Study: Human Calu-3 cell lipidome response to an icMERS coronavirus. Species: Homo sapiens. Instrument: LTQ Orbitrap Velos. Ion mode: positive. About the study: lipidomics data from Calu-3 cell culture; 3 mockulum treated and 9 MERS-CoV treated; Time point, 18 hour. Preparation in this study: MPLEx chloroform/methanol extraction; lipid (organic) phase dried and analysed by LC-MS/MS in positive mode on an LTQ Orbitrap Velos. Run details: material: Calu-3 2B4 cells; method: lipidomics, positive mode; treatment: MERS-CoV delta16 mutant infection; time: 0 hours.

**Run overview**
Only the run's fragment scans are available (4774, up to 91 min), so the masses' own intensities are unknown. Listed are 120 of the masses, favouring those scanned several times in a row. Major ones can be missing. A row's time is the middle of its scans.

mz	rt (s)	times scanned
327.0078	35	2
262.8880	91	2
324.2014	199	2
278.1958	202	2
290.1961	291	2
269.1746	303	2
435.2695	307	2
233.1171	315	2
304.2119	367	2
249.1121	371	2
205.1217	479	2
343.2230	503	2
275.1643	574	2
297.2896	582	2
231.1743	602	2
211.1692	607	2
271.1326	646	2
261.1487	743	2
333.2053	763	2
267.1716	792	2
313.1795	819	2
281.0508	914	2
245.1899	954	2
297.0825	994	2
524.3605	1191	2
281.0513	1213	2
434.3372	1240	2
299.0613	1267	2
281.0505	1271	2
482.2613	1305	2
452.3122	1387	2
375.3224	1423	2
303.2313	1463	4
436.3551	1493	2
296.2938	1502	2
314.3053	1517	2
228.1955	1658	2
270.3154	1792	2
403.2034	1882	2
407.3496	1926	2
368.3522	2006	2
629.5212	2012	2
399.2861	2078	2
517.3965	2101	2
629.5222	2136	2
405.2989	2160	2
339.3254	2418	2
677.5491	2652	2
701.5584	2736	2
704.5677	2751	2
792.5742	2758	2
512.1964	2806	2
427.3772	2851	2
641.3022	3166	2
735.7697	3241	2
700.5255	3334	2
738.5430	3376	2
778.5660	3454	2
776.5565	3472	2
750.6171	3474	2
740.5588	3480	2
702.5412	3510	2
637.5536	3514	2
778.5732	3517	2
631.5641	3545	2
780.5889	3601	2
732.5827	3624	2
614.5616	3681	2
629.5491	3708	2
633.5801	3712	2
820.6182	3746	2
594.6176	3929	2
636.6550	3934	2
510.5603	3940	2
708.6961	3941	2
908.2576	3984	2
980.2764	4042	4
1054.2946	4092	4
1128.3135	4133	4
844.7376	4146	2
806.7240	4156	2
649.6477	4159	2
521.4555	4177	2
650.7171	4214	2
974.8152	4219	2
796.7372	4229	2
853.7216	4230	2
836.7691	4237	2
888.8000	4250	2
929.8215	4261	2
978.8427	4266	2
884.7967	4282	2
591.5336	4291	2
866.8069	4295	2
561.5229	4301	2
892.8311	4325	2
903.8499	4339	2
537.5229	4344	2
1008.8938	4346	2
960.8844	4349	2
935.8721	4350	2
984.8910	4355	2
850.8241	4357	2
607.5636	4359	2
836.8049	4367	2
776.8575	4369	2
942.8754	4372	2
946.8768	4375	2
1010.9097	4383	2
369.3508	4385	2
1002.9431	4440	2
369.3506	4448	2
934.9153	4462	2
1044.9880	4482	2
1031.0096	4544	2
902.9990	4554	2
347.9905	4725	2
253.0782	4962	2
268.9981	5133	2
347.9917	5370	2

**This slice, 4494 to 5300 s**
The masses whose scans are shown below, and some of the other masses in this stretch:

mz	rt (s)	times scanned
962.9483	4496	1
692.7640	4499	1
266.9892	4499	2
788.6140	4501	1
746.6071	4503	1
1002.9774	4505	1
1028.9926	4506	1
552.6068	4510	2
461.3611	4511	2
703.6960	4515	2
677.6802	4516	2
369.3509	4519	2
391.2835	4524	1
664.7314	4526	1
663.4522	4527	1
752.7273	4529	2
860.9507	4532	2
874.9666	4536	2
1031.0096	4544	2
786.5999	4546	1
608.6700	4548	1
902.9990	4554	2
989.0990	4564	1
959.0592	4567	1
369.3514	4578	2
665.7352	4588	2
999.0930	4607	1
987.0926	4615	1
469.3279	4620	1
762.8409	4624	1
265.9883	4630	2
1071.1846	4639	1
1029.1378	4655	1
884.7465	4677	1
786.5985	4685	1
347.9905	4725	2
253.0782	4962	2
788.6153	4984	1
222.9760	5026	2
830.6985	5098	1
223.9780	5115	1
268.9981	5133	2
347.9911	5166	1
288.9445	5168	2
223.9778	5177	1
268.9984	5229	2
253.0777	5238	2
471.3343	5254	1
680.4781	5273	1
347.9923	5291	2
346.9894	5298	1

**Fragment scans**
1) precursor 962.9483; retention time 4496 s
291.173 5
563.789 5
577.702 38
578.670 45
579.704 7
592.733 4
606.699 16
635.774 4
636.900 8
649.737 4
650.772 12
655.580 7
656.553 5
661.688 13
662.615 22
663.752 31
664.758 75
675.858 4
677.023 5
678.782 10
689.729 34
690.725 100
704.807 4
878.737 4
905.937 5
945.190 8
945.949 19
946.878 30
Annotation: Tentative composition C62H124NO5+. A better scan would help confirm this.

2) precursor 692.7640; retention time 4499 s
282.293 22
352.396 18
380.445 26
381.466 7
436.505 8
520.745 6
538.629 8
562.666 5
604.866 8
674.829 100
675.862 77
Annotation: Reads as inorganic or metal-containing ion. (p = 0.65)

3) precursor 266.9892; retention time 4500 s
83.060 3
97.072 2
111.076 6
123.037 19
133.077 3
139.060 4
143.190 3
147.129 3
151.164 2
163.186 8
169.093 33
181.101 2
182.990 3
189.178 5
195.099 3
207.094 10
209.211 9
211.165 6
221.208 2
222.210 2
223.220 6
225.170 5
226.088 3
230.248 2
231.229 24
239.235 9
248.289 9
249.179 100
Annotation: Reads as inorganic or metal-containing ion. A better scan would help confirm this. (p = 0.78)

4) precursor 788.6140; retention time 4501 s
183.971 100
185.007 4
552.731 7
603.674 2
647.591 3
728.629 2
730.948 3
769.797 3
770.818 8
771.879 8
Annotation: Tentative composition C44H87NO8P+. A better scan would help confirm this. Much of the strong signal is not assigned to this ion.

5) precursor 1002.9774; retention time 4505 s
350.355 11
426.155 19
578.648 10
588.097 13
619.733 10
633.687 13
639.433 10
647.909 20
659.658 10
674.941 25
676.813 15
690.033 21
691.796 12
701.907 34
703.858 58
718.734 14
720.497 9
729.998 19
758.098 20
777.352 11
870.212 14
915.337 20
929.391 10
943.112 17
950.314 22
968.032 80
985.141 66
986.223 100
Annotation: Tentative composition C65H128NO5+. A better scan would help confirm this. Much of the strong signal is not assigned to this ion.

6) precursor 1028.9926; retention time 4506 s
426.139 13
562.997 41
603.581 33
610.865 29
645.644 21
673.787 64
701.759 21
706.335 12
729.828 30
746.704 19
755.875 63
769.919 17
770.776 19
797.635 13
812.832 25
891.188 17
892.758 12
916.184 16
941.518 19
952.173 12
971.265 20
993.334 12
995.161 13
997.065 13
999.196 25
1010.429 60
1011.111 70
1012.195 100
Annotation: Tentative composition C67H130NO5+.

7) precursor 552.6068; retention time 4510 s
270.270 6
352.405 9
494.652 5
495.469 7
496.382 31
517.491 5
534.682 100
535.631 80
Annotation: Reads as inorganic or metal-containing ion. (p = 0.80)

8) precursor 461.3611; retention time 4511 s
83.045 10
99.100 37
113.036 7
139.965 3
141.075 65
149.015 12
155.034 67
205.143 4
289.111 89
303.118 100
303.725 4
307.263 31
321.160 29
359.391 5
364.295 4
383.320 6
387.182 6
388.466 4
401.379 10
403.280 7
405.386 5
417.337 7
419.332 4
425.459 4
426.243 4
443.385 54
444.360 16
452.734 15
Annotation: Tentative composition C29H49O4+. A better scan would help confirm this. Much of the strong signal is not assigned to this ion.

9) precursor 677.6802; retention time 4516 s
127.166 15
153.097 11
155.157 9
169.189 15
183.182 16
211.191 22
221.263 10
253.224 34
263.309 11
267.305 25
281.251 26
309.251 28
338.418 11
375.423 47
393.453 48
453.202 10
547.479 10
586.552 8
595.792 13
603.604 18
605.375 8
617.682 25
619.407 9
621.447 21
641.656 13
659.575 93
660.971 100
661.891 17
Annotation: Tentative composition C45H89O3+. A better scan would help confirm this.

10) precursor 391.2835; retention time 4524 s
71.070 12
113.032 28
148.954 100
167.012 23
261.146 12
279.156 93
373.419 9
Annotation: Tentative composition C24H39O4+. A better scan would help confirm this. Much of the strong signal is not assigned to this ion.

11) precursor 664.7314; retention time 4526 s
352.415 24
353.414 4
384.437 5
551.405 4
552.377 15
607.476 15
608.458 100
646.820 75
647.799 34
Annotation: Reads as inorganic or metal-containing ion. A better scan would help confirm this. (p = 0.78)

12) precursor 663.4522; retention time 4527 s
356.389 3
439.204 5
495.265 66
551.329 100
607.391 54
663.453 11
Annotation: Tentatively Tris(2,4-di-tert-butylphenyl)phosphate, CC(C)(C)c1ccc(OP(=O)(Oc2ccc(C(C)(C)C)cc2C(C)(C)C)Oc2ccc(C(C)(C)C)cc2C(C)(C)C)c(C(C)(C)C)c1 (C42H63O4P, [M+H]+). (p = 0.54). Class: Organic phosphoric acids and derivatives.
Possible structures for C42H63O4P [M+H]+ (probability): Tris(2,4-di-tert-butylphenyl)phosphate, CC(C)(C)c1ccc(OP(=O)(Oc2ccc(C(C)(C)C)cc2C(C)(C)C)Oc2ccc(C(C)(C)C)cc2C(C)(C)C)c(C(C)(C)C)c1 0.54 | tris(3,5-ditert-butylphenyl) phosphate, CC(C)(C)c1cc(OP(=O)(Oc2cc(C(C)(C)C)cc(C(C)(C)C)c2)Oc2cc(C(C)(C)C)cc(C(C)(C)C)c2)cc(C(C)(C)C)c1 0.04 | not listed 0.42
Peak assignments: m/z 663.453 C42H64O4P+ (precursor) | m/z 607.391 C38H56O4P+ (C4H8 lost) | m/z 551.329 C34H48O4P+ | m/z 495.265 C30H40O4P+ | m/z 439.204 C26H32O4P+

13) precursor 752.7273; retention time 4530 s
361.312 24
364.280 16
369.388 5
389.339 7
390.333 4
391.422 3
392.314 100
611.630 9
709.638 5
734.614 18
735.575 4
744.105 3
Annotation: Tentative composition C51H94NO2+. Much of the strong signal is not assigned to this ion.

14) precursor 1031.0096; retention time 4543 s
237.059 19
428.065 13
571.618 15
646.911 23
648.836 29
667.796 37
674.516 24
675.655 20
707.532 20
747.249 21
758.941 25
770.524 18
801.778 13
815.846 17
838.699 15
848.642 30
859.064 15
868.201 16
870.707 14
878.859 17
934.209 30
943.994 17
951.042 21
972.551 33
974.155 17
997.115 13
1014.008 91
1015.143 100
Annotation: Tentative composition C67H132NO5+. A better scan would help confirm this. Much of the strong signal is not assigned to this ion.

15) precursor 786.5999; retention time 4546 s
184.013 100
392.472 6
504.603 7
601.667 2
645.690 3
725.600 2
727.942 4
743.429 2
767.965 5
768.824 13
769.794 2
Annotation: Tentative composition C44H85NO8P+. (p = 0.70) Class: Glycerophospholipids.

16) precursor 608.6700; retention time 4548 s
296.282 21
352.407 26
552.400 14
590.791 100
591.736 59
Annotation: Tentative composition C41H86NO+.

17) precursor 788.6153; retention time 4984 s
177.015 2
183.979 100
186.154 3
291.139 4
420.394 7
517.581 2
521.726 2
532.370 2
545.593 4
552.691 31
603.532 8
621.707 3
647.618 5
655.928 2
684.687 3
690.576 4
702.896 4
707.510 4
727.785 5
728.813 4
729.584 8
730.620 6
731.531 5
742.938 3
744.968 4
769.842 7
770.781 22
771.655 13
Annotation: Tentative composition C44H87NO8P+. (p = 0.56). Class: Glycerophospholipids.
Peak assignments: m/z 603.532 C39H71O4+

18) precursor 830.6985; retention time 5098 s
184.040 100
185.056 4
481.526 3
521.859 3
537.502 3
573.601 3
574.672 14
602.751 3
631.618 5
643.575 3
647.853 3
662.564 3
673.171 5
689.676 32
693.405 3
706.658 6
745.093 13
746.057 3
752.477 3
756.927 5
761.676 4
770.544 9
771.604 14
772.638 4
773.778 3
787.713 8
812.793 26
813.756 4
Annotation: Tentative composition C48H97NO7P+.

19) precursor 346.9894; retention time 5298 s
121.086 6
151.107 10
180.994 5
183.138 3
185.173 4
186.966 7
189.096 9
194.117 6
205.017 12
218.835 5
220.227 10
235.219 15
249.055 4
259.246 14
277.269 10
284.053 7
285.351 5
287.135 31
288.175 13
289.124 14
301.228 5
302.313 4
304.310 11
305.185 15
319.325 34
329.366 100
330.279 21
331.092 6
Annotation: By mass alone: 121.086 C5H13O3+.

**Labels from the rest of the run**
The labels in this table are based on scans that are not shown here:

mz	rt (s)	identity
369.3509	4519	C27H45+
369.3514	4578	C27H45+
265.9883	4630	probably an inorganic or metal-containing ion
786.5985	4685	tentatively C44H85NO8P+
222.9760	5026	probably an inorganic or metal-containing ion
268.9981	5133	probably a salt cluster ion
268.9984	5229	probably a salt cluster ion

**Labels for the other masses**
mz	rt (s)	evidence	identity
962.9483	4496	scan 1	tentatively C62H124NO5+
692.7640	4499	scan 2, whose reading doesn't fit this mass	not assigned
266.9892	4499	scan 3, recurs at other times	probably an inorganic or metal-containing ion (perhaps background, or a peak's tail)
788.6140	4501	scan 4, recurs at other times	tentatively C44H87NO8P+ (the spectrum may be mixed) (perhaps background, or a peak's tail)
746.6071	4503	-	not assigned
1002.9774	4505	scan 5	tentatively C65H128NO5+ (the spectrum may be mixed)
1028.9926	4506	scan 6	tentatively C67H130NO5+
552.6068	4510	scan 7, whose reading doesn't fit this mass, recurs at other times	not assigned (perhaps background, or a peak's tail)
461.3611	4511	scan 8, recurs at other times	tentatively C29H49O4+ (the spectrum may be mixed) (perhaps background, or a peak's tail)
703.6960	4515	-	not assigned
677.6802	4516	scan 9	tentatively C45H89O3+
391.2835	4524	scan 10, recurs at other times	tentatively C24H39O4+ (the spectrum may be mixed) (perhaps background, or a peak's tail)
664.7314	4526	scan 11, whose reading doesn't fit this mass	not assigned
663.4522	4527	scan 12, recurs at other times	tentatively Tris(2,4-di-tert-butylphenyl)phosphate, C42H63O4P [M+H]+, usually a lab contaminant (perhaps background, or a peak's tail)
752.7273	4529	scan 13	tentatively C51H94NO2+ (the spectrum may be mixed)
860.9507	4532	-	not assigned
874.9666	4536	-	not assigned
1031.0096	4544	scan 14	tentatively C67H132NO5+ (the spectrum may be mixed)
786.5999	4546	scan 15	tentatively C44H85NO8P+
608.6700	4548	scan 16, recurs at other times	tentatively C41H86NO+ (perhaps background, or a peak's tail)
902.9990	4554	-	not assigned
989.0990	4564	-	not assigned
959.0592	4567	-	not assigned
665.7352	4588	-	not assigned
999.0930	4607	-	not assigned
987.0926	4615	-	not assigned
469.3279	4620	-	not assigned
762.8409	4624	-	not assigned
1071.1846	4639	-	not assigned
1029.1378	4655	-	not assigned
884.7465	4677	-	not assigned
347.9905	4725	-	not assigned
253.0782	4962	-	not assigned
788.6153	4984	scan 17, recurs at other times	tentatively C44H87NO8P+ (perhaps background, or a peak's tail)
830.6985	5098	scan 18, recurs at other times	tentatively C48H97NO7P+ (perhaps background, or a peak's tail)
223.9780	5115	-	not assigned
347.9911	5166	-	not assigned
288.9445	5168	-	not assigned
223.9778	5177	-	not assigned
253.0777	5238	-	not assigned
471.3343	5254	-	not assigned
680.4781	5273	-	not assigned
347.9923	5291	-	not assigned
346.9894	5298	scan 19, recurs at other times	not assigned (perhaps background, or a peak's tail)